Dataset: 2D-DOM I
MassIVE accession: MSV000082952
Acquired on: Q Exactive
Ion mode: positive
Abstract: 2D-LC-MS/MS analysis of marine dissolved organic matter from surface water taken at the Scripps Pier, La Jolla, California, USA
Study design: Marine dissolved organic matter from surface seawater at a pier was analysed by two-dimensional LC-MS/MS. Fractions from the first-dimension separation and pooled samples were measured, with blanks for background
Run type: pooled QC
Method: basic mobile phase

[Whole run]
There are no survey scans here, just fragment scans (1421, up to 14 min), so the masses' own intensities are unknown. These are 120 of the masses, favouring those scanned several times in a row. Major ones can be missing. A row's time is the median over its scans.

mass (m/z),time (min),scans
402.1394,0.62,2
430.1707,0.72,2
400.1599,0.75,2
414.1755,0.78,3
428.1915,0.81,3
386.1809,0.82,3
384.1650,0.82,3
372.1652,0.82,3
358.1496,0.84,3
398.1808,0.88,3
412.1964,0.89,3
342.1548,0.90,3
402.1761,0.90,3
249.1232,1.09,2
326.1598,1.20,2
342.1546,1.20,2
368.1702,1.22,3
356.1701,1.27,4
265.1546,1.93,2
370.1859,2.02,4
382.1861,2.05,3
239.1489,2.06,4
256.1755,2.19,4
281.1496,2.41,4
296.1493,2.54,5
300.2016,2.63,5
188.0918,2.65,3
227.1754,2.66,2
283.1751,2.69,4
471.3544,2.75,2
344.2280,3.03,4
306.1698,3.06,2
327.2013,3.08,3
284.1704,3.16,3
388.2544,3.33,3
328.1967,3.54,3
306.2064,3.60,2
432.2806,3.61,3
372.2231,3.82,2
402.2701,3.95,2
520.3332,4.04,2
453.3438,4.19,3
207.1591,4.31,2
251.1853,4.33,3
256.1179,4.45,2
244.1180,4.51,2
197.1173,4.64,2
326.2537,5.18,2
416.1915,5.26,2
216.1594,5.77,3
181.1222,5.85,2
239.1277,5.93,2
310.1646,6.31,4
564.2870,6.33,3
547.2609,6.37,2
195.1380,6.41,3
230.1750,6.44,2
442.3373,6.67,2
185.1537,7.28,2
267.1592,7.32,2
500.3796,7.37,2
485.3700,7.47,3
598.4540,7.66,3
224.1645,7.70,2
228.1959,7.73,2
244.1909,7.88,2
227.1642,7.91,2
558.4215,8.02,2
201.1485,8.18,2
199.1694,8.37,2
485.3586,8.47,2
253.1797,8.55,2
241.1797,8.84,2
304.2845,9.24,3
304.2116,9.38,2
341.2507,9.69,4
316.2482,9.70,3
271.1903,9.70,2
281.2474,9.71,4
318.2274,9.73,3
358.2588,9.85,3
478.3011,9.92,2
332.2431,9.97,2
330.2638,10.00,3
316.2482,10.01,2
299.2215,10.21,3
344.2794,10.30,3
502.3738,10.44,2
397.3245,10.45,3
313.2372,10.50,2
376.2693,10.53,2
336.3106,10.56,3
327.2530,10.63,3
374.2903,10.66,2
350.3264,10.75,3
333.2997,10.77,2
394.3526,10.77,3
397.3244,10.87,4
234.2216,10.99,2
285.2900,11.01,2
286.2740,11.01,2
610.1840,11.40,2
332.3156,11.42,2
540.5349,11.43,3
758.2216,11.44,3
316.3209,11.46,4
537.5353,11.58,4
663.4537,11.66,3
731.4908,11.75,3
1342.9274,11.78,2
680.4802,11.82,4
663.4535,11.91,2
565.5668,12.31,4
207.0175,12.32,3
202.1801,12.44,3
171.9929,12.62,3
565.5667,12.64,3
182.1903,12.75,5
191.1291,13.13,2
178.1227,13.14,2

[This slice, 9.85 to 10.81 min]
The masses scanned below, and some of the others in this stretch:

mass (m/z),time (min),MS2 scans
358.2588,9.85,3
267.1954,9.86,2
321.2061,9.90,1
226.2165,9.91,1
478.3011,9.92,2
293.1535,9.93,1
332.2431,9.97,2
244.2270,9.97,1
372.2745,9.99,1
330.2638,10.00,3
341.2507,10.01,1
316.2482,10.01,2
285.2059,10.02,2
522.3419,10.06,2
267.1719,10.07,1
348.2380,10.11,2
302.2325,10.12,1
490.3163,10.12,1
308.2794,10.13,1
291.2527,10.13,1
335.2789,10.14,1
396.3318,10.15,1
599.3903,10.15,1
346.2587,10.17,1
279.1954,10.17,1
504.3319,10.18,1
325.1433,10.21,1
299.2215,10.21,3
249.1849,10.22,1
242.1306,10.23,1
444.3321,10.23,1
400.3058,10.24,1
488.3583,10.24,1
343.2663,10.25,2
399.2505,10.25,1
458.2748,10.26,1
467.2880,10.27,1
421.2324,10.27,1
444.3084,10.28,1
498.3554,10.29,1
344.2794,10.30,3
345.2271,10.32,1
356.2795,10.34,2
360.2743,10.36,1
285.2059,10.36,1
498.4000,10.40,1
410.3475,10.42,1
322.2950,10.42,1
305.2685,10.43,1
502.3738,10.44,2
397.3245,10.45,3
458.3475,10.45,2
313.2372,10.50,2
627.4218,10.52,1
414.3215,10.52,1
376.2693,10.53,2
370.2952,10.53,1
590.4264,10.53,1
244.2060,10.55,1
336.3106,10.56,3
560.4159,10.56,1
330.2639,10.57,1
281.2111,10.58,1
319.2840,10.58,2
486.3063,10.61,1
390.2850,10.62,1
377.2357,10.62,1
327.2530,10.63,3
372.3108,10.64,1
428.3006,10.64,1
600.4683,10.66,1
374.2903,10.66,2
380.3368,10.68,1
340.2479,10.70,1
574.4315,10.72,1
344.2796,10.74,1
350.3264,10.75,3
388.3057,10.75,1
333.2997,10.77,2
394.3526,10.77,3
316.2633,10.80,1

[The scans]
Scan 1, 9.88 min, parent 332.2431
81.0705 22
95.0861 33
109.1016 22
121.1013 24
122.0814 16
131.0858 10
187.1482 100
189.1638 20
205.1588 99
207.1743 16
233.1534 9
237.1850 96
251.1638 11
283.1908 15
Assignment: C17H34NO5+; most likely C17H30O5 as [M+NH4]+. No structure assigned.
Annotated peaks:
- 283.1908: C16H27O4+
- 237.1850: C15H25O2+
- 233.1534: C15H21O2+
- 207.1743: C14H23O+
- 205.1588: C14H21O+
- 189.1638: C14H21+
- 187.1482: C14H19+
- 131.0858: C10H11+
- 121.1013: C9H13+
- 109.1016: C8H13+
- 95.0861: C7H11+
- 81.0705: C6H9+

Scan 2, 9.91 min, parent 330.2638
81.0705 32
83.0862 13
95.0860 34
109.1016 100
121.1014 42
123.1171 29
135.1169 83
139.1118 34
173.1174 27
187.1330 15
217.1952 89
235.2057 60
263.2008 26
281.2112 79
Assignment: C18H36NO4+; most likely C18H32O4 as [M+NH4]+. No structure assigned.
Annotated peaks:
- 281.2112: C17H29O3+
- 263.2008: C17H27O2+
- 235.2057: C16H27O+
- 217.1952: C16H25+
- 187.1330: C10H19O3+
- 173.1174: C9H17O3+
- 139.1118: C9H15O+
- 135.1169: C10H15+
- 123.1171: C9H15+
- 121.1014: C9H13+
- 109.1016: C8H13+
- 95.0860: C7H11+
- 83.0862: C6H11+
- 81.0705: C6H9+

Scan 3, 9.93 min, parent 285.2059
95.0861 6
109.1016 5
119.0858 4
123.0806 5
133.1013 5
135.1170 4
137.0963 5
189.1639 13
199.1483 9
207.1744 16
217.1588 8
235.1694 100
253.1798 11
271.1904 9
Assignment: C16H29O4+; most likely C16H28O4 as [M+H]+. No structure assigned.
Annotated peaks:
- 271.1904: C15H27O4+ (CH2 lost)
- 253.1798: C15H25O3+ (CH4O lost)
- 235.1694: C15H23O2+
- 217.1588: C15H21O+
- 207.1744: C14H23O+ (C2H6O3 lost)
- 199.1483: C15H19+
- 189.1639: C14H21+
- 137.0963: C9H13O+
- 135.1170: C10H15+
- 133.1013: C10H13+
- 123.0806: C8H11O+
- 119.0858: C9H11+
- 109.1016: C8H13+
- 95.0861: C7H11+

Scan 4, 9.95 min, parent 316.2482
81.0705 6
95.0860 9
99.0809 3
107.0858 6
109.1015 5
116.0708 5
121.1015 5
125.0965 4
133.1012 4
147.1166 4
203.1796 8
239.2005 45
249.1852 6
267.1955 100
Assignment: Ion formula C17H34NO4+; adduct and structure open.
Annotated peaks:
- 267.1955: C16H27O3+
- 249.1852: C16H25O2+
- 239.2005: C15H27O2+ (C2H7NO2 lost)
- 203.1796: C15H23+
- 121.1015: C9H13+
- 109.1015: C8H13+
- 107.0858: C8H11+
- 95.0860: C7H11+
- 81.0705: C6H9+

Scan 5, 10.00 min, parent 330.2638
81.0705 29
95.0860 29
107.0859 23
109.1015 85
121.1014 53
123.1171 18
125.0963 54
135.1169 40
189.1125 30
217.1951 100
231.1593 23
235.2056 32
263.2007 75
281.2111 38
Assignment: Ion formula C18H36NO4+; adduct and structure open.
Annotated peaks:
- 281.2111: C17H29O3+
- 263.2007: C17H27O2+
- 235.2056: C16H27O+
- 231.1593: C12H23O4+ (C6H13N lost)
- 217.1951: C16H25+
- 189.1125: C9H17O4+
- 135.1169: C10H15+
- 125.0963: C8H13O+
- 123.1171: C9H15+
- 121.1014: C9H13+
- 109.1015: C8H13+
- 107.0859: C8H11+
- 95.0860: C7H11+
- 81.0705: C6H9+

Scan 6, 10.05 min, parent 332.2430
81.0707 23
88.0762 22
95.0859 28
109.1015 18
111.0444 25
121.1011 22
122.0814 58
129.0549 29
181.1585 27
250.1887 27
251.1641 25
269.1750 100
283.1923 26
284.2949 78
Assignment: Best ion formula, uncertain: C17H34NO5+.
Annotated peaks:
- 283.1923: C16H27O4+
- 269.1750: C15H25O4+
- 251.1641: C15H23O3+
- 181.1585: C12H21O+
- 129.0549: C6H9O3+
- 122.0814: C4H12NO3+
- 121.1011: C9H13+
- 111.0444: C6H7O2+
- 109.1015: C8H13+
- 95.0859: C7H11+
- 88.0762: C4H10NO+
- 81.0707: C6H9+

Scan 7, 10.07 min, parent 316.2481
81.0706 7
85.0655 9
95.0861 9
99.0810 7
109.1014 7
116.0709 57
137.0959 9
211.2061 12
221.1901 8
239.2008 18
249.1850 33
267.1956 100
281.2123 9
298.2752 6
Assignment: Ion formula C17H34NO4+; adduct and structure open.
Annotated peaks:
- 281.2123: C17H29O3+ (H2O + NH3 lost)
- 267.1956: C16H27O3+
- 249.1850: C16H25O2+
- 239.2008: C15H27O2+ (C2H7NO2 lost)
- 221.1901: C15H25O+
- 211.2061: C14H27O+
- 137.0959: C9H13O+
- 109.1014: C8H13+
- 99.0810: C6H11O+
- 95.0861: C7H11+
- 85.0655: C5H9O+
- 81.0706: C6H9+

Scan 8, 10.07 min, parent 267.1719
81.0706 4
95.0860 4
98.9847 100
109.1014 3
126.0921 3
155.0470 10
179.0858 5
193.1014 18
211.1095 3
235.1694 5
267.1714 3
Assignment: Formula candidates: C12H28O4P+, score 0.30. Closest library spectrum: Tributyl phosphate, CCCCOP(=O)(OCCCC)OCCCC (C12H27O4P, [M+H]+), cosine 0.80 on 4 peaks; too weak to name it.

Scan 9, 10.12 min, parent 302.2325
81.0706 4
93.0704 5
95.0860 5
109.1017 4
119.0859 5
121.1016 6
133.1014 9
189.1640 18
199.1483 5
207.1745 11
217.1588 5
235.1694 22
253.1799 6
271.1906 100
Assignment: Ion formula C16H32NO4+; adduct and structure open.
Annotated peaks:
- 271.1906: C15H27O4+ (CH5N lost)
- 253.1799: C15H25O3+
- 235.1694: C15H23O2+
- 217.1588: C15H21O+
- 207.1745: C14H23O+
- 199.1483: C15H19+
- 189.1640: C14H21+
- 133.1014: C10H13+
- 121.1016: C9H13+
- 119.0859: C9H11+
- 109.1017: C8H13+
- 95.0860: C7H11+
- 93.0704: C7H9+
- 81.0706: C6H9+

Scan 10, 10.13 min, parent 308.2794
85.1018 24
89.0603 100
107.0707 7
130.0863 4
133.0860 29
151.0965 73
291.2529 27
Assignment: [M+NH4]+ of C16H34O4; a weak lead is 2-[2-(2-decoxyethoxy)ethoxy]ethanol, CCCCCCCCCCOCCOCCOCCO or something close to it. Likely class: Organooxygen compounds.
Annotated peaks:
- 291.2529: C16H35O4+ (NH3 lost)
- 151.0965: C6H15O4+
- 107.0707: C4H11O3+
- 85.1018: C6H13+

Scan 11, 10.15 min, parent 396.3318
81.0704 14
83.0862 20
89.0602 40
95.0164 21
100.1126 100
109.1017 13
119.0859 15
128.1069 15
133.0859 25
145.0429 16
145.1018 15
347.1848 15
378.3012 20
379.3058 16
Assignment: Best ion formula, uncertain: C20H46NO6+. This scan alone may not settle the call.
Annotated peaks:
- 379.3058: C20H43O6+ (NH3 lost)
- 145.1018: C11H13+
- 133.0859: C6H13O3+
- 119.0859: C9H11+
- 109.1017: C8H13+
- 89.0602: C4H9O2+
- 83.0862: C6H11+
- 81.0704: C6H9+

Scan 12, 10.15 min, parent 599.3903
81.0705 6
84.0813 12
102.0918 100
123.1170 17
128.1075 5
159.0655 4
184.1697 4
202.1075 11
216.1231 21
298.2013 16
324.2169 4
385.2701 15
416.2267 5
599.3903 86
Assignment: Low-mass fragments fit 123.1170 C9H15+, 102.0918 C5H12NO+, 84.0813 C5H10N+, 81.0705 C6H9+. Formula candidates: C31H55N2O9+, score 0.46.

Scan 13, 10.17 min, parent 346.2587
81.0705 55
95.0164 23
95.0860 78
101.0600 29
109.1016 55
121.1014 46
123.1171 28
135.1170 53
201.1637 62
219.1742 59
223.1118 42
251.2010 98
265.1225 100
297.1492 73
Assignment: C18H36NO5+; most likely C18H32O5 as [M+NH4]+. No structure assigned.
Annotated peaks:
- 251.2010: C16H27O2+
- 219.1742: C15H23O+
- 201.1637: C15H21+
- 135.1170: C10H15+
- 123.1171: C9H15+
- 121.1014: C9H13+
- 109.1016: C8H13+
- 101.0600: C5H9O2+
- 95.0860: C7H11+
- 81.0705: C6H9+

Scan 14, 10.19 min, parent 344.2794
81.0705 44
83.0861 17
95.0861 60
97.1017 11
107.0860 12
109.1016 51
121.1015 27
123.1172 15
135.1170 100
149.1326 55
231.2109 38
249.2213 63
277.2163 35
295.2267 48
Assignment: C19H38NO4+; most likely C19H34O4 as [M+NH4]+. No structure assigned.
Annotated peaks:
- 295.2267: C18H31O3+
- 277.2163: C18H29O2+
- 249.2213: C17H29O+
- 231.2109: C17H27+
- 149.1326: C11H17+
- 135.1170: C10H15+
- 123.1172: C9H15+
- 121.1015: C9H13+
- 109.1016: C8H13+
- 107.0860: C8H11+
- 97.1017: C7H13+
- 95.0861: C7H11+
- 83.0861: C6H11+
- 81.0705: C6H9+

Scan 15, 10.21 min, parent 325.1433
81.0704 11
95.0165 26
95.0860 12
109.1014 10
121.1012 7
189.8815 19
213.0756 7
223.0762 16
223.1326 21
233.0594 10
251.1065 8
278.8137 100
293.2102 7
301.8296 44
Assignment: Low-mass fragments fit 121.1012 C9H13+, 109.1014 C8H13+, 95.0860 C7H11+, 81.0704 C6H9+.

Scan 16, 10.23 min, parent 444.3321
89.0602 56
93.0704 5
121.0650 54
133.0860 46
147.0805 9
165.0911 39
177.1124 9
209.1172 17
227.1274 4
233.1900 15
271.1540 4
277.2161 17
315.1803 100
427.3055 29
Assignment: Likely CC(C)(C)CC(C)(C)c1ccc(OCCOCCOCCOCCOCCO)cc1 (C24H42O6, [M+NH4]+). Likely class: Benzene and substituted derivatives.
Annotated peaks:
- 427.3055: C24H43O6+ (NH3 lost)
- 315.1803: C16H27O6+ (piece *c1ccc(OCCOCCOCCOCCOCCO)cc1)
- 233.1900: C16H25O+ (piece *CCOc1ccc(C(C)(C)CC(C)(C)C)cc1)
- 209.1172: C12H17O3+
- 165.0911: C10H13O2+
- 147.0805: C10H11O+
- 121.0650: C8H9O+
- 93.0704: C7H9+
Chance of each structure for C24H42O6 [M+NH4]+:
- CC(C)(C)CC(C)(C)c1ccc(OCCOCCOCCOCCOCCO)cc1 (0.77)
- none of these (0.23)

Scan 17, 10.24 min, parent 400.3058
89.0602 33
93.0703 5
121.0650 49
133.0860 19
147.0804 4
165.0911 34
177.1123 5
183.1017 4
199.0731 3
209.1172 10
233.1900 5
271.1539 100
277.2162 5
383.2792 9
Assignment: Likely Triton X-45(n=4), CC(C)(C)CC(C)(C)c1ccc(OCCOCCOCCOCCO)cc1 (C22H38O5, [M+NH4]+). Likely class: Benzene and substituted derivatives.
Annotated peaks:
- 383.2792: C22H39O5+ (NH3 lost)
- 271.1539: C14H23O5+ (piece *c1ccc(OCCOCCOCCOCCO)cc1)
- 209.1172: C12H17O3+
- 165.0911: C10H13O2+
- 147.0804: C10H11O+
- 121.0650: C8H9O+
- 93.0703: C7H9+
Chance of each structure for C22H38O5 [M+NH4]+:
- Triton X-45(n=4), CC(C)(C)CC(C)(C)c1ccc(OCCOCCOCCOCCO)cc1 (0.79)
- none of these (0.21)

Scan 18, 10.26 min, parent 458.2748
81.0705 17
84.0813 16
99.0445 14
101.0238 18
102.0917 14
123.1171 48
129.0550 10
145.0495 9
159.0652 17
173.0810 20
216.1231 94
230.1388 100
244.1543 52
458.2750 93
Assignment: Tentatively CCCOC(=O)CCC(=O)OC1CC(C)(C)N(CCOC(=O)CCC(=O)OC)C(C)(C)C1 (C23H39NO8, [M+H]+).
Annotated peaks:
- 458.2750: C23H40NO8+ (precursor)
- 244.1543: C12H22NO4+
- 230.1388: C11H20NO4+
- 216.1231: C10H18NO4+
- 173.0810: C8H13O4+
- 159.0652: C7H11O4+
- 145.0495: C6H9O4+
- 129.0550: C6H9O3+
- 123.1171: C9H15+
- 102.0917: C5H12NO+
- 101.0238: C4H5O3+
- 99.0445: C5H7O2+
- 84.0813: C5H10N+
- 81.0705: C6H9+
Chance of each structure for C23H39NO8 [M+H]+:
- CCCOC(=O)CCC(=O)OC1CC(C)(C)N(CCOC(=O)CCC(=O)OC)C(C)(C)C1 (0.60)
- none of these (0.40)

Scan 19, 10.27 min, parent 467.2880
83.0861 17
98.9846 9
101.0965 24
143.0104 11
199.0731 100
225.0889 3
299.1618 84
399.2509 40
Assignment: Low-mass fragments fit 101.0965 C6H13O+, 83.0861 C6H11+.

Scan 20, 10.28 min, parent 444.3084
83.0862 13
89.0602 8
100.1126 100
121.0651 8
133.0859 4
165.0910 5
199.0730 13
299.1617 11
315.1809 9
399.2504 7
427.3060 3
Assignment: Best ion formula, uncertain: C20H47NO7P+. This scan alone may not settle the call.
Annotated peaks:
- 399.2504: C18H40O7P+ (C2H7N lost)
- 299.1617: C12H28O6P+
- 199.0730: C6H16O5P+
- 165.0910: C10H13O2+
- 121.0651: C8H9O+
- 89.0602: C4H9O2+
- 83.0862: C6H11+

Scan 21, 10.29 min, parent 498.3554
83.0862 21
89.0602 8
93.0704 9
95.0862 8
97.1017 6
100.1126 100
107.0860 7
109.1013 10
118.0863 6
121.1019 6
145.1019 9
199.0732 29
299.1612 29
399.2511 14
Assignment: Low-mass fragments fit 145.1019 C11H13+, 121.1019 C9H13+, 118.0863 C5H12NO2+, 109.1013 C8H13+, 107.0860 C8H11+, 100.1126 C6H14N+, 97.1017 C7H13+, 95.0862 C7H11+, 93.0704 C7H9+, 89.0602 C4H9O2+, 83.0862 C6H11+. Formula candidates: C24H53NO7P+, score 0.24.

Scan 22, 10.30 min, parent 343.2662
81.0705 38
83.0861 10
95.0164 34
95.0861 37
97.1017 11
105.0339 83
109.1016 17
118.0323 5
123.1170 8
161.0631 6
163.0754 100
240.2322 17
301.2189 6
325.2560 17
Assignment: Best ion formula, uncertain: C20H39O2S+. This scan alone may not settle the call.

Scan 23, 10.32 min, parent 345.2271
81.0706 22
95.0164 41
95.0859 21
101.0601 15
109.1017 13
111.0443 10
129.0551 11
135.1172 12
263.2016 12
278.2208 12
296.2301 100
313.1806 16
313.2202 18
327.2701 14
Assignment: Ion formula C18H33O6+; adduct and structure open. This ion alone may not settle the call. Some main peaks are unassigned, so the spectrum may be mixed.

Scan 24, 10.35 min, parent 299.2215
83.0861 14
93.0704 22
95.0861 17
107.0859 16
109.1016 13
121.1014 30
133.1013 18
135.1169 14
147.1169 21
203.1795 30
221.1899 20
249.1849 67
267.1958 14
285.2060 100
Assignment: Tentatively the lipid FA 16:2;O2 methyl ester (C17H30O4, [M+H]+).
Annotated peaks:
- 285.2060: C16H29O4+ (CH2 lost)
- 267.1958: C16H27O3+ (CH4O lost)
- 249.1849: C16H25O2+
- 221.1899: C15H25O+ (C2H6O3 lost)
- 203.1795: C15H23+
- 147.1169: C11H15+
- 135.1169: C10H15+
- 133.1013: C10H13+
- 121.1014: C9H13+
- 109.1016: C8H13+
- 107.0859: C8H11+
- 95.0861: C7H11+
- 93.0704: C7H9+
- 83.0861: C6H11+

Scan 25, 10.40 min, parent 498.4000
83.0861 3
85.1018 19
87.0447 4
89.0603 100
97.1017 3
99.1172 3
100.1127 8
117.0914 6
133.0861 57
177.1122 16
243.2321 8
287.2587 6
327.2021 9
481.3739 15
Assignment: [M+NH4]+ of C25H52O8; a weak lead is CCCCCCCCCCCOCCOCCOCCOCCOCCOCCOCCO or something close to it. Likely class: Organooxygen compounds.
Annotated peaks:
- 481.3739: C25H53O8+ (NH3 lost)
- 327.2021: C14H31O8+
- 243.2321: C15H31O2+
- 177.1122: C8H17O4+
- 133.0861: C6H13O3+
- 117.0914: C6H13O2+
- 89.0603: C4H9O2+
- 85.1018: C6H13+

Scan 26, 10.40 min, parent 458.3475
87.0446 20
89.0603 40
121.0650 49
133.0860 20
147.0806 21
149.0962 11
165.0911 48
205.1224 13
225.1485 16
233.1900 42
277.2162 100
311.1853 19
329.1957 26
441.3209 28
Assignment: C25H48NO6+; most likely C25H44O6 as [M+NH4]+. No structure assigned.
Annotated peaks:
- 441.3209: C25H45O6+ (NH3 lost)
- 329.1957: C17H29O6+
- 233.1900: C16H25O+
- 225.1485: C13H21O3+
- 205.1224: C13H17O2+
- 165.0911: C10H13O2+
- 149.0962: C10H13O+
- 147.0806: C10H11O+
- 121.0650: C8H9O+
- 87.0446: C4H7O2+

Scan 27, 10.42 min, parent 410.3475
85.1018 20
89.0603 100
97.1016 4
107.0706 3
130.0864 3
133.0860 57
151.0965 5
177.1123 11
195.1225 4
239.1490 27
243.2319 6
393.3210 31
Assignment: [M+NH4]+ of C21H44O6; a weak lead is 2-[2-[2-[2-(2-undecoxyethoxy)ethoxy]ethoxy]ethoxy]ethanol, CCCCCCCCCCCOCCOCCOCCOCCOCCO or something close to it. Likely class: Organooxygen compounds.
Annotated peaks:
- 393.3210: C21H45O6+ (NH3 lost)
- 239.1490: C10H23O6+
- 151.0965: C6H15O4+
- 85.1018: C6H13+

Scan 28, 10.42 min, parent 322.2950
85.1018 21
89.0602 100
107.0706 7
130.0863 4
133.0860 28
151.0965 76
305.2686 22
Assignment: [M+NH4]+ of C17H36O4; a weak lead is 2-[2-(2-undecoxyethoxy)ethoxy]ethanol, CCCCCCCCCCCOCCOCCOCCO or something close to it.
Annotated peaks:
- 305.2686: C17H37O4+ (NH3 lost)
- 151.0965: C6H15O4+
- 107.0706: C4H11O3+
- 85.1018: C6H13+

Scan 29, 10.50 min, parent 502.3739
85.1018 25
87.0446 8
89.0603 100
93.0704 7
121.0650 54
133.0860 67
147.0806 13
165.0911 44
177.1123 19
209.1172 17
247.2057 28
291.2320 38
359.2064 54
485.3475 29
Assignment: C27H52NO7+; most likely C27H48O7 as [M+NH4]+. No structure assigned. Likely class: Benzene and substituted derivatives.
Annotated peaks:
- 485.3475: C27H49O7+ (NH3 lost)
- 359.2064: C18H31O7+
- 247.2057: C17H27O+
- 209.1172: C12H17O3+
- 165.0911: C10H13O2+
- 147.0806: C10H11O+
- 121.0650: C8H9O+
- 93.0704: C7H9+
- 87.0446: C4H7O2+
- 85.1018: C6H13+
Chance of each structure for C27H48O7 [M+NH4]+:
- CCCCCCC(C)(C)c1ccc(OCCOCCOCCOCCOCCOCCO)cc1 (0.21)
- CCCCCCCCCc1ccc(OCCOCCOCCOCCOCCOCCO)cc1 (0.14)
- none of these (0.65)

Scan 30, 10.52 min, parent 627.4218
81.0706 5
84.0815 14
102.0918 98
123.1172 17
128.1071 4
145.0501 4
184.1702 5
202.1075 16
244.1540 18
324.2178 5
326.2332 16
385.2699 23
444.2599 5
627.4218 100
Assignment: Low-mass fragments fit 123.1172 C9H15+, 102.0918 C5H12NO+, 84.0815 C5H10N+, 81.0706 C6H9+. Formula candidates: C33H59N2O9+, score 0.44.

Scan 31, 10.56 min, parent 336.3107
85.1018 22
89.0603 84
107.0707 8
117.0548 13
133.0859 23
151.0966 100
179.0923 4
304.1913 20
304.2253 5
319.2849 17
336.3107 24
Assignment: [M+NH4]+ of C18H38O4; probably Triethylene Glycol Monododecyl Ether, CCCCCCCCCCCCOCCOCCOCCO or a near isomer. Likely class: Organooxygen compounds.
Annotated peaks:
- 336.3107: C18H42NO4+ (precursor)
- 319.2849: C18H39O4+ (NH3 lost)
- 151.0966: C6H15O4+
- 117.0548: C5H9O3+
- 107.0707: C4H11O3+
- 85.1018: C6H13+

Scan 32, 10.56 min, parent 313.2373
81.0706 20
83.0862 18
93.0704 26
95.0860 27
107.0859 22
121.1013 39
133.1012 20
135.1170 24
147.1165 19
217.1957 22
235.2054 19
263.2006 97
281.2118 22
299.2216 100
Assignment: C18H33O4+; most likely C18H32O4 as [M+H]+. No structure assigned.
Annotated peaks:
- 299.2216: C17H31O4+ (CH2 lost)
- 281.2118: C17H29O3+ (CH4O lost)
- 263.2006: C17H27O2+
- 235.2054: C16H27O+ (C2H6O3 lost)
- 217.1957: C16H25+
- 147.1165: C11H15+
- 135.1170: C10H15+
- 133.1012: C10H13+
- 121.1013: C9H13+
- 107.0859: C8H11+
- 95.0860: C7H11+
- 93.0704: C7H9+
- 83.0862: C6H11+
- 81.0706: C6H9+

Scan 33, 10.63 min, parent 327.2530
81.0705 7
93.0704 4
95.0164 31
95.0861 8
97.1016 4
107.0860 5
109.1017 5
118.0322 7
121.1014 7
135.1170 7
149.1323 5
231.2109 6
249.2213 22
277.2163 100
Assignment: C19H35O4+; most likely C19H34O4 as [M+H]+. No structure assigned.
Annotated peaks:
- 277.2163: C18H29O2+
- 249.2213: C17H29O+ (C2H6O3 lost)
- 231.2109: C17H27+
- 149.1323: C11H17+
- 135.1170: C10H15+
- 121.1014: C9H13+
- 109.1017: C8H13+
- 107.0860: C8H11+
- 97.1016: C7H13+
- 95.0861: C7H11+
- 93.0704: C7H9+
- 81.0705: C6H9+

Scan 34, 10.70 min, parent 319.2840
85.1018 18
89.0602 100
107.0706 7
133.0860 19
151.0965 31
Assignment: Comes out with scan 31, and together they fit one molecule, C18H38O4, as [M+NH4]+ there and [M+H]+ here. [M+H]+ of Triethylene Glycol Monododecyl Ether (C18H38O4); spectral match. C(CCCCCCCCCC)COCCOCCOCCO Chain, branch and double-bond positions are not determined.
Annotated peaks:
- 151.0965: C6H15O4+
- 107.0706: C4H11O3+
- 85.1018: C6H13+

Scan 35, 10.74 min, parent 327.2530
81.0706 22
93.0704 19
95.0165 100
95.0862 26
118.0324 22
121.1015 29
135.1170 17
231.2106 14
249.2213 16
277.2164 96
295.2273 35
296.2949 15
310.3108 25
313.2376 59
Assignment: Ion formula C19H35O4+; adduct and structure open.
Annotated peaks:
- 313.2376: C18H33O4+ (CH2 lost)
- 295.2273: C18H31O3+ (CH4O lost)
- 277.2164: C18H29O2+
- 249.2213: C17H29O+ (C2H6O3 lost)
- 231.2106: C17H27+
- 135.1170: C10H15+
- 121.1015: C9H13+
- 95.0862: C7H11+
- 93.0704: C7H9+
- 81.0706: C6H9+

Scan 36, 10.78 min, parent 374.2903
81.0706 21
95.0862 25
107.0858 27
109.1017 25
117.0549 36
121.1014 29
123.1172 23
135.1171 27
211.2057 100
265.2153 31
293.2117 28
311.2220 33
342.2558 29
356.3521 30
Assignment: Formula candidates: C20H40NO5+, score 0.68. Assuming C20H40NO5+: assigned ions: 311.2220 C18H31O4+, 293.2117 C18H29O3+, 211.2057 C14H27O+, 135.1171 C10H15+, 123.1172 C9H15+, 121.1014 C9H13+, 117.0549 C5H9O3+, 109.1017 C8H13+, 107.0858 C8H11+, 95.0862 C7H11+, 81.0706 C6H9+.

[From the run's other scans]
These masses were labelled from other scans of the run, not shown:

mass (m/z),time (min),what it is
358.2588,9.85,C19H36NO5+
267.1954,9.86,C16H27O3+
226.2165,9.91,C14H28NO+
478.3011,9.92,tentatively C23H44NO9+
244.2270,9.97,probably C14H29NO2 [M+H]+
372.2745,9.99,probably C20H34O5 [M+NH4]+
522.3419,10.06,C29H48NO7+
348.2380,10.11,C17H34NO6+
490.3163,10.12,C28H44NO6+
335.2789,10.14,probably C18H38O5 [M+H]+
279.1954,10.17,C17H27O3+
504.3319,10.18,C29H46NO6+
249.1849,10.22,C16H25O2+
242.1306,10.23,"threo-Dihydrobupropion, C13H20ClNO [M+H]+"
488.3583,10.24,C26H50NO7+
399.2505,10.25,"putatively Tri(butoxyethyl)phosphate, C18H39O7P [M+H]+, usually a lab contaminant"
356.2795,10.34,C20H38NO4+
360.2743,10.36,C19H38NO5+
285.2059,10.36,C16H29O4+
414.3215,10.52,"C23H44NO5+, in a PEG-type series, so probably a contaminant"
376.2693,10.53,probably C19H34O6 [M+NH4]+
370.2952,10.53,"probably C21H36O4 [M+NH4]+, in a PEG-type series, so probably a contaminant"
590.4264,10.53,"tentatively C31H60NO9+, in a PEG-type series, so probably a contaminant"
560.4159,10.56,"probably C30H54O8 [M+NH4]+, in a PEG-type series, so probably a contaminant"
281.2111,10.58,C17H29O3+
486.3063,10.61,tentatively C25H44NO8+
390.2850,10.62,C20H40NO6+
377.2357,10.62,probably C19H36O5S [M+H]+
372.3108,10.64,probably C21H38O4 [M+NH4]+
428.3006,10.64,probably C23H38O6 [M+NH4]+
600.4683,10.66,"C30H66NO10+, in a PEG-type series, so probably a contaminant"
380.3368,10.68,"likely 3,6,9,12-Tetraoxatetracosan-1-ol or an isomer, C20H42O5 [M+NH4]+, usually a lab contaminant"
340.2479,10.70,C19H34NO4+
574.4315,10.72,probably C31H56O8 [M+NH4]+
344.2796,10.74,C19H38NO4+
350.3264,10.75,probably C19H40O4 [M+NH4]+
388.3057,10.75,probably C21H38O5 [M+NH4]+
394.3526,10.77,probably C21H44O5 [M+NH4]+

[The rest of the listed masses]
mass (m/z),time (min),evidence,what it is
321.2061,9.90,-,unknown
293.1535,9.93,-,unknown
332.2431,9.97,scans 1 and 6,probably C17H30O5 [M+NH4]+
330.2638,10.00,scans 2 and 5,probably C18H32O4 [M+NH4]+
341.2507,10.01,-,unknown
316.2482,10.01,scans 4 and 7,C17H34NO4+
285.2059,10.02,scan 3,probably C16H28O4 [M+H]+
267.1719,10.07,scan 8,unknown
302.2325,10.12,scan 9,C16H32NO4+
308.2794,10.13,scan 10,"tentatively 2-[2-(2-decoxyethoxy)ethoxy]ethanol or an isomer, C16H34O4 [M+NH4]+, usually a lab contaminant"
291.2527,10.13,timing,"probably [M+H]+ of the molecule that gives 308.2794 (tentatively 2-[2-(2-decoxyethoxy)ethoxy]ethanol or an isomer), usually a lab contaminant"
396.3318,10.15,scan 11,tentatively C20H46NO6+
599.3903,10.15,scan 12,unknown
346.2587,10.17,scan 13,probably C18H32O5 [M+NH4]+
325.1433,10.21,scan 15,unknown
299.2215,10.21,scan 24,"tentatively FA 16:2;O2 methyl ester, C17H30O4 [M+H]+"
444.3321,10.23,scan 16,"likely CC(C)(C)CC(C)(C)c1ccc(OCCOCCOCCOCCOCCO)cc1, C24H42O6 [M+NH4]+, usually a lab contaminant"
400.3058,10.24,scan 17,"likely Triton X-45(n=4), C22H38O5 [M+NH4]+, usually a lab contaminant"
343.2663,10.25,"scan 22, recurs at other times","tentatively C20H39O2S+ (perhaps background, or a peak's tail)"
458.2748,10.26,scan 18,"tentatively CCCOC(=O)CCC(=O)OC1CC(C)(C)N(CCOC(=O)CCC(=O)OC)C(C)(C)C1, C23H39NO8 [M+H]+, usually a lab contaminant"
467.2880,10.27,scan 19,unknown
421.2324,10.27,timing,"probably [M+Na]+ of the molecule that gives 399.2505 (putatively Tri(butoxyethyl)phosphate), usually a lab contaminant"
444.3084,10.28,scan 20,tentatively C20H47NO7P+
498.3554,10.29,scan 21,unknown
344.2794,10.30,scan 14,probably C19H34O4 [M+NH4]+
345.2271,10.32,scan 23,probably C18H33O6+ (the spectrum may be mixed)
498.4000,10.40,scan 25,"tentatively CCCCCCCCCCCOCCOCCOCCOCCOCCOCCOCCO or an isomer, C25H52O8 [M+NH4]+, usually a lab contaminant"
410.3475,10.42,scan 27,"tentatively 2-[2-[2-[2-(2-undecoxyethoxy)ethoxy]ethoxy]ethoxy]ethanol or an isomer, C21H44O6 [M+NH4]+, usually a lab contaminant"
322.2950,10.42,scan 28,"tentatively 2-[2-(2-undecoxyethoxy)ethoxy]ethanol or an isomer, C17H36O4 [M+NH4]+, usually a lab contaminant"
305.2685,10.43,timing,"probably [M+H]+ of the molecule that gives 322.2950 (tentatively 2-[2-(2-undecoxyethoxy)ethoxy]ethanol or an isomer), usually a lab contaminant"
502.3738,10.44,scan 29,"probably C27H48O7 [M+NH4]+, in a PEG-type series, so probably a contaminant"
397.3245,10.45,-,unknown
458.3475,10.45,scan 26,"probably C25H44O6 [M+NH4]+, in a PEG-type series, so probably a contaminant"
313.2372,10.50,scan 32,probably C18H32O4 [M+H]+
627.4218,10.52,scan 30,unknown
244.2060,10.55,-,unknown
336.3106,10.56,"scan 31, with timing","probably [M+NH4]+ of the molecule that gives 319.2840 (putatively Triethylene Glycol Monododecyl Ether or an isomer), usually a lab contaminant"
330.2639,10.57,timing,probably [M+NH4]+ of the molecule that gives 313.2372 (C18H32O4)
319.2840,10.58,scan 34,"putatively Triethylene Glycol Monododecyl Ether or an isomer, C18H38O4 [M+H]+, usually a lab contaminant"
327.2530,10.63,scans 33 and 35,probably C19H34O4 [M+H]+
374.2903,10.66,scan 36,unknown
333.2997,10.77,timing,probably [M+H]+ of the molecule that gives 350.3264 (C19H40O4)
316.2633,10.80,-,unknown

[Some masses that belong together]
- At 10.13 min, 2 masses probably come from one molecule, tentatively 2-[2-(2-decoxyethoxy)ethoxy]ethanol or an isomer (C16H34O4), usually a lab contaminant: 308.2794 [M+NH4]+ and 291.2527 [M+H]+.
- At 10.25 min, 2 masses probably come from one molecule, putatively Tri(butoxyethyl)phosphate (C18H39O7P), usually a lab contaminant: 399.2505 [M+H]+ and 421.2324 [M+Na]+.
- At 10.42 min, 2 masses probably come from one molecule, tentatively 2-[2-(2-undecoxyethoxy)ethoxy]ethanol or an isomer (C17H36O4), usually a lab contaminant: 322.2950 [M+NH4]+ and 305.2685 [M+H]+.
- At 10.50 min, 2 masses probably come from one molecule, C18H32O4: 313.2372 [M+H]+ and 330.2639 [M+NH4]+.
- At 10.58 min, 2 masses probably come from one molecule, putatively Triethylene Glycol Monododecyl Ether or an isomer (C18H38O4), usually a lab contaminant: 319.2840 [M+H]+ and 336.3106 [M+NH4]+.
- At 10.75 min, 2 masses probably come from one molecule, C19H40O4: 350.3264 [M+NH4]+ and 333.2997 [M+H]+.